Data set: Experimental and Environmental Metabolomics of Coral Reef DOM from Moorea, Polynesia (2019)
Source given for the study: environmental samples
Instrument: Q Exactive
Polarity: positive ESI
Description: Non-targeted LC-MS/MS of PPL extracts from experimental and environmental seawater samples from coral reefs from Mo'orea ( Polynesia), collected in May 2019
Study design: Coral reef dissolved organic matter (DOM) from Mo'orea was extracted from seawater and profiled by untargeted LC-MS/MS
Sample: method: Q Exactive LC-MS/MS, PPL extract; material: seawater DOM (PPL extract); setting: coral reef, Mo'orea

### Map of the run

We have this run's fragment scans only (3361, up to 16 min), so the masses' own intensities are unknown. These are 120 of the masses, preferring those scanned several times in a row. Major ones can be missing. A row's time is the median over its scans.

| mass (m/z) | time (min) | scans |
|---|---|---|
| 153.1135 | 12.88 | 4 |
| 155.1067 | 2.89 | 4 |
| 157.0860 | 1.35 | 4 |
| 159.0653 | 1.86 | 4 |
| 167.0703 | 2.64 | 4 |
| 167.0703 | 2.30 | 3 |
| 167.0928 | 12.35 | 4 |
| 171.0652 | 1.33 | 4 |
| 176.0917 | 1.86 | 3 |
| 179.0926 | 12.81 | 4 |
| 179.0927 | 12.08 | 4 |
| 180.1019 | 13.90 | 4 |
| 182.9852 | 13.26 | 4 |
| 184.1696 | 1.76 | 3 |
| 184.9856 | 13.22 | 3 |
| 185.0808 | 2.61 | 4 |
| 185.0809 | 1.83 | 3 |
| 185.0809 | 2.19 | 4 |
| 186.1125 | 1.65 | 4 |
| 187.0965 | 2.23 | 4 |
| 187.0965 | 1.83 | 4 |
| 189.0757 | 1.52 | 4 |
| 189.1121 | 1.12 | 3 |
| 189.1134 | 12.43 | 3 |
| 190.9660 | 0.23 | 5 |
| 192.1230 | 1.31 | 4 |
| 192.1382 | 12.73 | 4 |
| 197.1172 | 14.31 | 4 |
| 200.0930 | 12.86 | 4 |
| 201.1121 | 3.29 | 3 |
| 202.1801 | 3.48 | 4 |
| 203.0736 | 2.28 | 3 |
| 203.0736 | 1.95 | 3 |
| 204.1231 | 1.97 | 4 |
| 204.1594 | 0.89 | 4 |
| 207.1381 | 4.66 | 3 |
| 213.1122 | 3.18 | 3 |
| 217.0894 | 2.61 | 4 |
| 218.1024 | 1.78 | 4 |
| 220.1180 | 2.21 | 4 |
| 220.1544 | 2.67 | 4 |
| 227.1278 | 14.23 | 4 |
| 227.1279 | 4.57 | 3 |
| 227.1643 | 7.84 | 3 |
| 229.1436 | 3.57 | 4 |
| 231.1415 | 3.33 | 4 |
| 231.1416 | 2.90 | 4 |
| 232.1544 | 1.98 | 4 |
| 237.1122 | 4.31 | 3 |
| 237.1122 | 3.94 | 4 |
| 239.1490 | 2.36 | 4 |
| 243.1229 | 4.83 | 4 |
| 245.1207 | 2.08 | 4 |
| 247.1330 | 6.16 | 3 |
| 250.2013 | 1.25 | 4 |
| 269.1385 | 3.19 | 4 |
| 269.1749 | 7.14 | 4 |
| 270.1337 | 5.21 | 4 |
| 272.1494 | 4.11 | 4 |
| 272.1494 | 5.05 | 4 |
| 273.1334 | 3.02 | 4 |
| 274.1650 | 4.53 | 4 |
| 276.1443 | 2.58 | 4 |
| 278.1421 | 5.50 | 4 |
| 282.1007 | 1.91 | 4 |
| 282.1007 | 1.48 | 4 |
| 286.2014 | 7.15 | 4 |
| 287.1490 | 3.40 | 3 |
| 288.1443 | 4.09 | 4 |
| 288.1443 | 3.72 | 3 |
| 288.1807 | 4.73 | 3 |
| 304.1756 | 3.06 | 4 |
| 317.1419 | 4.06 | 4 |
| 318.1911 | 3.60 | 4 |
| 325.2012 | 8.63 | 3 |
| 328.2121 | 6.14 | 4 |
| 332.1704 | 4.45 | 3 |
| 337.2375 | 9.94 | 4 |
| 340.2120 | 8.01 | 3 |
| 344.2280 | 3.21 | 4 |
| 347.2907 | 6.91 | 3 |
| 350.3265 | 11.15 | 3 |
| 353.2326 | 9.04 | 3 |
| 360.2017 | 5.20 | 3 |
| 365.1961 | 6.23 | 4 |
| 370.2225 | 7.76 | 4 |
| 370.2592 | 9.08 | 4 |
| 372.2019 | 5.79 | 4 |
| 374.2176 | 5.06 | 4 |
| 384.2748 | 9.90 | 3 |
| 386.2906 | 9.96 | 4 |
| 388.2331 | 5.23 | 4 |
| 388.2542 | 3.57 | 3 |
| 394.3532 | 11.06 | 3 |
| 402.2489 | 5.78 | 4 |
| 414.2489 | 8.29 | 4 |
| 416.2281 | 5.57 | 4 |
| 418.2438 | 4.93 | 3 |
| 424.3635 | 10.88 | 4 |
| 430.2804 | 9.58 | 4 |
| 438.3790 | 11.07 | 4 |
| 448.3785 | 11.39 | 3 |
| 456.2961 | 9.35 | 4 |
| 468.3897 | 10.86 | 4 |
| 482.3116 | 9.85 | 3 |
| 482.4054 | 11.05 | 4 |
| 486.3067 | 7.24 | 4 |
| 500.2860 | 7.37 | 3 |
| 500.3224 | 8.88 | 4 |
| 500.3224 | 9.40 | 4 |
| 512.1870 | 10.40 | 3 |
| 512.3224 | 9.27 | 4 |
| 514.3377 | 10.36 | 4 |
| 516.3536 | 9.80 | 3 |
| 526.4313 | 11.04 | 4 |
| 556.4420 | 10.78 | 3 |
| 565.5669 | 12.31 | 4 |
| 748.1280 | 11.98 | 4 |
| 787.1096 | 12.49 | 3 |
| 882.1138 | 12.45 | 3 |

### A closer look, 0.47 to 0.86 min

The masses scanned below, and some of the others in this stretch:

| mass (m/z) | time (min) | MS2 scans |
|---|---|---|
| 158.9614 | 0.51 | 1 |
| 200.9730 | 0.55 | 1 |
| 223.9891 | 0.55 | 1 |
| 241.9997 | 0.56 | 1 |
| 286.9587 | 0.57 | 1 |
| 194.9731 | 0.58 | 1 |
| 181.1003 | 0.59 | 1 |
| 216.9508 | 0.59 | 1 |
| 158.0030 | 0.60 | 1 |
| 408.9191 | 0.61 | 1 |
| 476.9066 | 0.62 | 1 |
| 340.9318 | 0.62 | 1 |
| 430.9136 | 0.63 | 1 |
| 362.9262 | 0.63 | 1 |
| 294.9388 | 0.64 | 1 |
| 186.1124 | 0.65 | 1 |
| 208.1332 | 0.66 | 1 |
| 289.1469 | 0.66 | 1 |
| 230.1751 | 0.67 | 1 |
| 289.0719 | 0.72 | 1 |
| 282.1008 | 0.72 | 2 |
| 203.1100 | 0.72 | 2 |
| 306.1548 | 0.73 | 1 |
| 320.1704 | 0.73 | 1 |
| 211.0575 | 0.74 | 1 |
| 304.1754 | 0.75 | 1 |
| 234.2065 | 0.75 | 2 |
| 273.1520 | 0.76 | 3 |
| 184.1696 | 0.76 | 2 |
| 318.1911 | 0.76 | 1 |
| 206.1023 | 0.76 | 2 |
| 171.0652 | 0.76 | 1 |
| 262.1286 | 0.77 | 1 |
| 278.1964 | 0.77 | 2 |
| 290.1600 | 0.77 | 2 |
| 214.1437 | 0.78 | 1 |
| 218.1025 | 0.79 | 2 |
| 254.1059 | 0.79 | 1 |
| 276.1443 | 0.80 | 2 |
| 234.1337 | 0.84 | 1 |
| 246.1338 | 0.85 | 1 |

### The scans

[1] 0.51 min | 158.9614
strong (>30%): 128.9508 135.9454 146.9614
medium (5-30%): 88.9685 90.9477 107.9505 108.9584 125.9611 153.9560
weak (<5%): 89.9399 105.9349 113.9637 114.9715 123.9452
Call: Likely salt cluster ion.

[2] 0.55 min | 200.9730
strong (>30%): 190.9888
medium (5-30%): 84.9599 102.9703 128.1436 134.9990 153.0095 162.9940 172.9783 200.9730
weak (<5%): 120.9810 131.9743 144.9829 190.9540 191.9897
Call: Reads as calcium adduct ion (CaC8H3NO3+).

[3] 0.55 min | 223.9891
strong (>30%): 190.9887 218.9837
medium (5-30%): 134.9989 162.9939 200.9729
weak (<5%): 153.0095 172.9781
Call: Likely metal adduct ion.

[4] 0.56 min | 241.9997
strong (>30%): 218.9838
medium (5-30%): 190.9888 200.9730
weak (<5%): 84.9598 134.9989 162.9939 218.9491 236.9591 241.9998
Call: Likely inorganic or metal-containing ion.

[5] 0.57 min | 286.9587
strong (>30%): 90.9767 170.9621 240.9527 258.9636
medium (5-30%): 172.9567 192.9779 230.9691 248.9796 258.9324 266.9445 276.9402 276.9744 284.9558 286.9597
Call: Likely inorganic or metal-containing ion.

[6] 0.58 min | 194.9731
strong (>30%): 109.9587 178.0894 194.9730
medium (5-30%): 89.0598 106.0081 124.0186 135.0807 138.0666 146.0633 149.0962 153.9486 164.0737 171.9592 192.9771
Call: Likely inorganic or metal-containing ion. A better scan would help confirm this.

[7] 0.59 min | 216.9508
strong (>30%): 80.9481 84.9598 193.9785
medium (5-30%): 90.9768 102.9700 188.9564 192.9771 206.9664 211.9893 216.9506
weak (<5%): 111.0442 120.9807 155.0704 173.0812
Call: Likely inorganic or metal-containing ion.

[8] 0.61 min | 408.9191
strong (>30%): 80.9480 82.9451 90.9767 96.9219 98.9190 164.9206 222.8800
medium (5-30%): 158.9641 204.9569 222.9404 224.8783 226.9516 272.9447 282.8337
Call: Likely inorganic or metal-containing ion.

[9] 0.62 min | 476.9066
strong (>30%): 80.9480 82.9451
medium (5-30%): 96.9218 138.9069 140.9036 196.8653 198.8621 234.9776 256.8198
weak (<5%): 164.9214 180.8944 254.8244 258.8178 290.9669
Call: Likely inorganic or metal-containing ion.

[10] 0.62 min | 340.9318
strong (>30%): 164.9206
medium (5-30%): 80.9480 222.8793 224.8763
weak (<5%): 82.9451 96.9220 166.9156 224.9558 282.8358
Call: Likely inorganic or metal-containing ion.

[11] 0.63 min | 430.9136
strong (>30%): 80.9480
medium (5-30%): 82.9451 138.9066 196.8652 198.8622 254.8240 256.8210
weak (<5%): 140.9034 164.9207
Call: Likely salt cluster ion.

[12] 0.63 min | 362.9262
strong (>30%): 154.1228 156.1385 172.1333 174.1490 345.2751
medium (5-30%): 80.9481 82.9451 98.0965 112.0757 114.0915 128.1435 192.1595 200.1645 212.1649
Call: Likely salt cluster ion. A better scan would help confirm this.

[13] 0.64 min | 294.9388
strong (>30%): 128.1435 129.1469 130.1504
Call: Likely salt cluster ion. A better scan would help confirm this.

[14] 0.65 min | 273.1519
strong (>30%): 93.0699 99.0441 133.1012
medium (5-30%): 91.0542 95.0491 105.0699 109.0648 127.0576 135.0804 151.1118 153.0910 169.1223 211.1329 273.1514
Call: Best ion formula, uncertain: C14H25O3S+.
Fragment ions: 273.1514 = precursor | 211.1329 = C12H19O3+ (C2H6S lost) | 169.1223 = C10H17O2+ | 151.1118 = C10H15O+ | 127.0576 = C7H11S+ | 109.0648 = C7H9O+ | 105.0699 = C8H9+ | 99.0441 = C5H7O2+ | 95.0491 = C6H7O+ | 93.0699 = C7H9+ | 91.0542 = C7H7+

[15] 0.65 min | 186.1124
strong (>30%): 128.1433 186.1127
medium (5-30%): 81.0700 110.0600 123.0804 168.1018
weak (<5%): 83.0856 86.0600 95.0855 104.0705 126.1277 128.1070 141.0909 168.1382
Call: Ion formula C9H16NO3+; adduct and structure open.
Fragment ions: 186.1127 = precursor | 168.1018 = C9H14NO2+ (H2O lost) | 141.0909 = C8H13O2+ (CH3NO lost) | 128.1070 = C7H14NO+ (C2H2O2 lost) | 110.0600 = C6H8NO+ (C3H8O2 lost) | 104.0705 = C4H10NO2+ (C5H6O lost) | 95.0855 = C7H11+ (C2H5NO3 lost) | 86.0600 = C4H8NO+ | 83.0856 = C6H11+ | 81.0700 = C6H9+

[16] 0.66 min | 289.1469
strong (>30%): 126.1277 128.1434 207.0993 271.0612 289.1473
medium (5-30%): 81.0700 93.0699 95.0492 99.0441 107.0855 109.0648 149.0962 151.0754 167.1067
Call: By mass alone: 109.0648 C7H9O+, 107.0855 C8H11+, 99.0441 C5H7O2+, 95.0492 C6H7O+, 93.0699 C7H9+, 81.0700 C6H9+. Formula: undetermined. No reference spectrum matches.

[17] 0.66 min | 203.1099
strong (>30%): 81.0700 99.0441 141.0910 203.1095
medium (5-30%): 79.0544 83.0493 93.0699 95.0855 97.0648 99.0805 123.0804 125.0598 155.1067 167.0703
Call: Ion formula C10H19O2S+; adduct and structure open.
Fragment ions: 203.1095 = precursor | 155.1067 = C9H15O2+ (CH4S lost) | 141.0910 = C8H13O2+ (C2H6S lost) | 99.0805 = C6H11O+ | 99.0441 = C5H7O2+ | 97.0648 = C6H9O+ | 95.0855 = C7H11+ | 93.0699 = C7H9+ | 83.0493 = C5H7O+ | 81.0700 = C6H9+ | 79.0544 = C6H7+

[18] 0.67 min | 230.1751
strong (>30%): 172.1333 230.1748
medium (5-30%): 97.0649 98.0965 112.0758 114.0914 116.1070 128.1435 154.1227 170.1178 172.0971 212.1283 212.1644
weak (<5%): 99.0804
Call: Likely formula C12H23NO3 ([M+H]+, ion C12H24NO3+).
Fragment ions: 230.1748 = precursor | 212.1644 = C12H22NO2+ (H2O lost) | 172.1333 = C9H18NO2+ (C3H6O lost) | 172.0971 = C8H14NO3+ (C4H10 lost) | 170.1178 = C9H16NO2+ (C3H8O lost) | 154.1227 = C9H16NO+ (C3H8O2 lost) | 128.1435 = C8H18N+ | 116.1070 = C6H14NO+ | 114.0914 = C6H12NO+ | 112.0758 = C6H10NO+ | 99.0804 = C6H11O+ | 98.0965 = C6H12N+ | 97.0649 = C6H9O+

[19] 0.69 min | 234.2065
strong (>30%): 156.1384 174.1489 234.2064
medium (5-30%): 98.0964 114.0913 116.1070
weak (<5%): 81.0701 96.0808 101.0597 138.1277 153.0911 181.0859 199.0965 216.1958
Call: Ion formula C12H28NO3+; adduct and structure open.
Fragment ions: 234.2064 = precursor | 174.1489 = C9H20NO2+ (C3H8O lost) | 156.1384 = C9H18NO+ | 116.1070 = C6H14NO+ | 114.0913 = C6H12NO+ | 98.0964 = C6H12N+

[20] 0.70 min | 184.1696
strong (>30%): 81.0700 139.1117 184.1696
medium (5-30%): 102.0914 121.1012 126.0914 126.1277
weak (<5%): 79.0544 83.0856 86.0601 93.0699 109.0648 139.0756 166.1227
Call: Likely formula C11H21NO ([M+H]+, ion C11H22NO+).
Fragment ions: 184.1696 = precursor | 139.1117 = C9H15O+ (C2H7N lost) | 126.1277 = C8H16N+ (C3H6O lost) | 126.0914 = C7H12NO+ (C4H10 lost) | 102.0914 = C5H12NO+ (C6H10 lost) | 93.0699 = C7H9+ | 86.0601 = C4H8NO+ (C7H14 lost) | 83.0856 = C6H11+ | 81.0700 = C6H9+ | 79.0544 = C6H7+

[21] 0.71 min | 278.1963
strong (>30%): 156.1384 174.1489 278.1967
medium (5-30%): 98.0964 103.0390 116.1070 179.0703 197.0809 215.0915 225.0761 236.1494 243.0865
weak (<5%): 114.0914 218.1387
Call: Likely formula C13H27NO5 ([M+H]+, ion C13H28NO5+).
Fragment ions: 278.1967 = precursor | 236.1494 = C10H22NO5+ (C3H6 lost) | 218.1387 = C10H20NO4+ (C3H8O lost) | 174.1489 = C9H20NO2+ | 156.1384 = C9H18NO+ | 116.1070 = C6H14NO+ | 114.0914 = C6H12NO+ | 103.0390 = C4H7O3+ | 98.0964 = C6H12N+

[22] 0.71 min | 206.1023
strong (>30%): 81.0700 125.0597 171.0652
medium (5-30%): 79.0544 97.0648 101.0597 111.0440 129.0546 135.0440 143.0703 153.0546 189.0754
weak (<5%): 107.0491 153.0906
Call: Likely formula C8H12O5 ([M+NH4]+, ion C8H16NO5+).
Fragment ions: 189.0754 = C8H13O5+ (NH3 lost) | 171.0652 = C8H11O4+ (H2O + NH3 lost) | 153.0546 = C8H9O3+ (2 H2O + NH3 lost) | 143.0703 = C7H11O3+ (CH5NO2 lost) | 135.0440 = C8H7O2+ | 129.0546 = C6H9O3+ (C2H7NO2 lost) | 111.0440 = C6H7O2+ | 101.0597 = C5H9O2+ | 97.0648 = C6H9O+ | 81.0700 = C6H9+ | 79.0544 = C6H7+

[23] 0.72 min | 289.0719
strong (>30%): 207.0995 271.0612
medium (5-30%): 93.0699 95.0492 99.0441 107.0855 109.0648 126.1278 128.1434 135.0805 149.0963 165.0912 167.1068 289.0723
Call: Best ion formula, uncertain: C10H18NaO6S+. Another ion of the same compound would help confirm this.
Fragment ions: 289.0723 = precursor | 271.0612 = C10H16NaO5S+ (H2O lost) | 207.0995 = C10H16NaO3+ (H2O3S lost) | 109.0648 = C7H9O+ | 107.0855 = C8H11+ | 99.0441 = C5H7O2+ | 95.0492 = C6H7O+ | 93.0699 = C7H9+

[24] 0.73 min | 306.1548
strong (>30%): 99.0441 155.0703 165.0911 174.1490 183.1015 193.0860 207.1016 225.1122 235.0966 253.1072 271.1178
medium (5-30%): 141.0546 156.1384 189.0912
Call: Ion formula C13H24NO7+; adduct and structure open.
Fragment ions: 271.1178 = C13H19O6+ (H2O + NH3 lost) | 253.1072 = C13H17O5+ (2 H2O + NH3 lost) | 235.0966 = C13H15O4+ | 225.1122 = C12H17O4+ | 207.1016 = C12H15O3+ | 193.0860 = C11H13O3+ | 189.0912 = C12H13O2+ | 183.1015 = C10H15O3+ | 174.1490 = C9H20NO2+ | 156.1384 = C9H18NO+ | 155.0703 = C8H11O3+ | 141.0546 = C7H9O3+ | 99.0441 = C5H7O2+

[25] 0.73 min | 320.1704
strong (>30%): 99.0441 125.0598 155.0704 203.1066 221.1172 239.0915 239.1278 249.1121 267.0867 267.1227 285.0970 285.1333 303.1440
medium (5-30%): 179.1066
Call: Ion formula C14H26NO7+; adduct and structure open.
Fragment ions: 303.1440 = C14H23O7+ (NH3 lost) | 285.1333 = C14H21O6+ (H2O + NH3 lost) | 267.1227 = C14H19O5+ (2 H2O + NH3 lost) | 249.1121 = C14H17O4+ | 239.1278 = C13H19O4+ | 239.0915 = C12H15O5+ | 221.1172 = C13H17O3+ | 203.1066 = C13H15O2+ | 179.1066 = C11H15O2+ | 155.0704 = C8H11O3+ | 99.0441 = C5H7O2+

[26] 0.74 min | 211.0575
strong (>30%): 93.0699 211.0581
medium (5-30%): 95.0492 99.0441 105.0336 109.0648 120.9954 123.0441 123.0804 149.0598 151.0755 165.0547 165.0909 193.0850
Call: Appears at about the same time as scan 22, and together they fit one molecule, C8H12O5, as [M+NH4]+ there and [M+Na]+ here. So this ion is probably C8H12NaO5+.
Fragment ions: 211.0581 = precursor | 123.0441 = C7H7O2+ | 109.0648 = C7H9O+ | 105.0336 = C7H5O+ | 99.0441 = C5H7O2+ | 95.0492 = C6H7O+ | 93.0699 = C7H9+

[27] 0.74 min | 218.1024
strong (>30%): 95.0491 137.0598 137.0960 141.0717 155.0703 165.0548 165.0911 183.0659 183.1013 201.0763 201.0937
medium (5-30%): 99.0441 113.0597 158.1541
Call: Best ion formula, uncertain: C9H16NO5+.
Fragment ions: 201.0763 = C9H13O5+ (NH3 lost) | 183.0659 = C9H11O4+ (H2O + NH3 lost) | 165.0548 = C9H9O3+ (2 H2O + NH3 lost) | 155.0703 = C8H11O3+ (CH5NO2 lost) | 137.0598 = C8H9O2+ | 113.0597 = C6H9O2+ | 99.0441 = C5H7O2+ | 95.0491 = C6H7O+

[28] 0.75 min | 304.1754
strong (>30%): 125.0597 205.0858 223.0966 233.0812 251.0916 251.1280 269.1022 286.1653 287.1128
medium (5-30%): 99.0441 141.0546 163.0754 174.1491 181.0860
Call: Best ion formula, uncertain: C14H26NO6+.
Fragment ions: 286.1653 = C14H24NO5+ (H2O lost) | 251.1280 = C14H19O4+ (2 H2O + NH3 lost) | 223.0966 = C12H15O4+ | 205.0858 = C12H13O3+ | 174.1491 = C9H20NO2+ | 163.0754 = C10H11O2+ | 141.0546 = C7H9O3+ | 99.0441 = C5H7O2+

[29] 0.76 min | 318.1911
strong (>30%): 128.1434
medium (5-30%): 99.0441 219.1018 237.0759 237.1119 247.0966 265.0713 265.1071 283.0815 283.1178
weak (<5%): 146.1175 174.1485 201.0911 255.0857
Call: Reads as calcium adduct ion (CaC10H31N4O3Na+).

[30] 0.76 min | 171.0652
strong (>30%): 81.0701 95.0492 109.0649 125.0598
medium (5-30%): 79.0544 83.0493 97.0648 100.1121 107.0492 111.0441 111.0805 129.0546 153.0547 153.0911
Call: Comes out with scan 22, and together they fit one molecule, C8H12O5, as [M+NH4]+ there and [M+H-H2O]+ here. That would make the ion C8H11O4+.
Fragment ions: 153.0547 = C8H9O3+ (H2O lost) | 129.0546 = C6H9O3+ (C2H2O lost) | 111.0441 = C6H7O2+ (C2H4O2 lost) | 109.0649 = C7H9O+ (CH2O3 lost) | 107.0492 = C7H7O+ (CH2O2 + H2O lost) | 97.0648 = C6H9O+ (C2H2O3 lost) | 95.0492 = C6H7O+ (C2H4O3 lost) | 83.0493 = C5H7O+ (C3H4O3 lost) | 81.0701 = C6H9+ (C2H2O4 lost) | 79.0544 = C6H7+ (C2H4O4 lost)

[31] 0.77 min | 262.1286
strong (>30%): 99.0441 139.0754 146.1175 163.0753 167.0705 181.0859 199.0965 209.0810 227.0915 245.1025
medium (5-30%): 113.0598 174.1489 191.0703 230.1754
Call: Ion formula C11H20NO6+; adduct and structure open.
Fragment ions: 245.1025 = C11H17O6+ (NH3 lost) | 227.0915 = C11H15O5+ (H2O + NH3 lost) | 209.0810 = C11H13O4+ (2 H2O + NH3 lost) | 199.0965 = C10H15O4+ (CH5NO2 lost) | 191.0703 = C11H11O3+ | 181.0859 = C10H13O3+ | 174.1489 = C9H20NO2+ (C2O4 lost) | 167.0705 = C9H11O3+ | 163.0753 = C10H11O2+ | 113.0598 = C6H9O2+ | 99.0441 = C5H7O2+

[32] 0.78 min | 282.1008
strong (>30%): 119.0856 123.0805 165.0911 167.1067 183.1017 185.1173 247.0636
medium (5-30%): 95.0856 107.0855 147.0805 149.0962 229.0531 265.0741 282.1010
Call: Likely formula C10H16O6S ([M+NH4]+, ion C10H20NO6S+).
Fragment ions: 282.1010 = precursor | 265.0741 = C10H17O6S+ (NH3 lost) | 247.0636 = C10H15O5S+ (H2O + NH3 lost) | 229.0531 = C10H13O4S+ (2 H2O + NH3 lost) | 185.1173 = C10H17O3+ (H3NO3S lost) | 183.1017 = C10H15O3+ | 147.0805 = C10H11O+ | 119.0856 = C9H11+ | 107.0855 = C8H11+ | 95.0856 = C7H11+

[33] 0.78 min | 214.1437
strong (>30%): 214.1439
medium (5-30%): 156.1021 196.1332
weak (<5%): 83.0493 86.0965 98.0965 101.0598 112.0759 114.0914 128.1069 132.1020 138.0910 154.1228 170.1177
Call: Ion formula C11H20NO3+; adduct and structure open.
Fragment ions: 214.1439 = precursor | 196.1332 = C11H18NO2+ (H2O lost) | 170.1177 = C9H16NO2+ (C2H4O lost) | 156.1021 = C8H14NO2+ (C3H6O lost) | 154.1228 = C9H16NO+ (C2H4O2 lost) | 138.0910 = C8H12NO+ (C3H8O2 lost) | 132.1020 = C6H14NO2+ (C5H6O lost) | 128.1069 = C7H14NO+ (C4H6O2 lost) | 114.0914 = C6H12NO+ | 112.0759 = C6H10NO+ | 101.0598 = C5H9O2+ | 98.0965 = C6H12N+ | 86.0965 = C5H12N+ | 83.0493 = C5H7O+

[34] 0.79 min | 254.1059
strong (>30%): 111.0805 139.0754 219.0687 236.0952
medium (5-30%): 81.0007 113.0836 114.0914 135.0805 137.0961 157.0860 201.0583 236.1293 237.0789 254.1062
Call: Ion formula C9H20NO5S+; adduct and structure open.
Fragment ions: 254.1062 = precursor | 237.0789 = C9H17O5S+ (NH3 lost) | 236.0952 = C9H18NO4S+ (H2O lost) | 219.0687 = C9H15O4S+ (H2O + NH3 lost) | 201.0583 = C9H13O3S+ (2 H2O + NH3 lost) | 157.0860 = C8H13O3+ | 111.0805 = C7H11O+ | 81.0007 = CH5O2S+

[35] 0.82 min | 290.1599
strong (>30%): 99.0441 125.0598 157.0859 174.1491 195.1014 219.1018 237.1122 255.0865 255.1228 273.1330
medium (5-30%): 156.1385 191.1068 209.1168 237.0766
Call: Ion formula C13H24NO6+; adduct and structure open.
Fragment ions: 273.1330 = C13H21O6+ (NH3 lost) | 255.1228 = C13H19O5+ (H2O + NH3 lost) | 237.1122 = C13H17O4+ (2 H2O + NH3 lost) | 219.1018 = C13H15O3+ | 209.1168 = C12H17O3+ | 195.1014 = C11H15O3+ | 191.1068 = C12H15O2+ | 174.1491 = C9H20NO2+ | 157.0859 = C8H13O3+ | 156.1385 = C9H18NO+ | 99.0441 = C5H7O2+

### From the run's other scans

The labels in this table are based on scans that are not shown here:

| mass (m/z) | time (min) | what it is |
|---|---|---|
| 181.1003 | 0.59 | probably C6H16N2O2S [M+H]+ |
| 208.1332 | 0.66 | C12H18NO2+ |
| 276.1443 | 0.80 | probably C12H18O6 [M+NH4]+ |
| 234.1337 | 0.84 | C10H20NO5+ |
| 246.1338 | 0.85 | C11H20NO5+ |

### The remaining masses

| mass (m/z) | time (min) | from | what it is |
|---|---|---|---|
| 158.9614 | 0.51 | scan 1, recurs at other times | probably a salt cluster ion (perhaps background, or a peak's tail) |
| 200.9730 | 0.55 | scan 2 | probably a calcium adduct ion |
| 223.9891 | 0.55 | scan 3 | probably a metal adduct ion |
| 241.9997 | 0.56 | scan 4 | probably an inorganic or metal-containing ion |
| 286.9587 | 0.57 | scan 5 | probably an inorganic or metal-containing ion |
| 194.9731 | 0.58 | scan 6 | probably an inorganic or metal-containing ion |
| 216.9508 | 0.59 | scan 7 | probably an inorganic or metal-containing ion |
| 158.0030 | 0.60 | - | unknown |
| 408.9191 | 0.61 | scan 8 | probably an inorganic or metal-containing ion |
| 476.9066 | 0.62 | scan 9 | probably an inorganic or metal-containing ion |
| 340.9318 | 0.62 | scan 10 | probably an inorganic or metal-containing ion |
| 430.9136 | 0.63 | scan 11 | probably a salt cluster ion |
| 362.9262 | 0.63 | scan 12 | probably a salt cluster ion |
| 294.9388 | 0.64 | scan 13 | probably a salt cluster ion |
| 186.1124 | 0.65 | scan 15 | C9H16NO3+ |
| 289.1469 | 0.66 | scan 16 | unknown |
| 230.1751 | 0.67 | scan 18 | probably C12H23NO3 [M+H]+ |
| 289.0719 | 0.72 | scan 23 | tentatively C10H18NaO6S+ |
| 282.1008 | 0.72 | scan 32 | probably C10H16O6S [M+NH4]+ |
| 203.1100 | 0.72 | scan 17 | C10H19O2S+ |
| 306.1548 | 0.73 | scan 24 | C13H24NO7+ |
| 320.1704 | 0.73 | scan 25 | C14H26NO7+ |
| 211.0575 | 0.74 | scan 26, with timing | probably [M+Na]+ of the molecule that gives 206.1023 (C8H12O5) |
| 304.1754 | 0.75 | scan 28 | tentatively C14H26NO6+ |
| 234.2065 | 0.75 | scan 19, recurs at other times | C12H28NO3+ (perhaps background, or a peak's tail) |
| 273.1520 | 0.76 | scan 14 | tentatively C14H25O3S+ |
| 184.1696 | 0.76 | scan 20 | probably C11H21NO [M+H]+ |
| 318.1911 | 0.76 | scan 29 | probably a calcium adduct ion |
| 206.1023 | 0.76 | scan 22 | probably C8H12O5 [M+NH4]+ |
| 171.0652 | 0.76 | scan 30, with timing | probably [M+H-H2O]+ of the molecule that gives 206.1023 (C8H12O5) |
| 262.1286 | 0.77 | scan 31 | C11H20NO6+ |
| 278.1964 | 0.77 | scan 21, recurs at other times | probably C13H27NO5 [M+H]+ (perhaps background, or a peak's tail) |
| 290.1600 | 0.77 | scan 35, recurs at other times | C13H24NO6+ (perhaps background, or a peak's tail) |
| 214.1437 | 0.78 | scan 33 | C11H20NO3+ |
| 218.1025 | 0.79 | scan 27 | tentatively C9H16NO5+ |
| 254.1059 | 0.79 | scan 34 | C9H20NO5S+ |

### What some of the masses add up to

- At 0.76 min, 3 masses probably come from one molecule, C8H12O5: 206.1023 [M+NH4]+, 211.0575 [M+Na]+ and 171.0652 [M+H-H2O]+.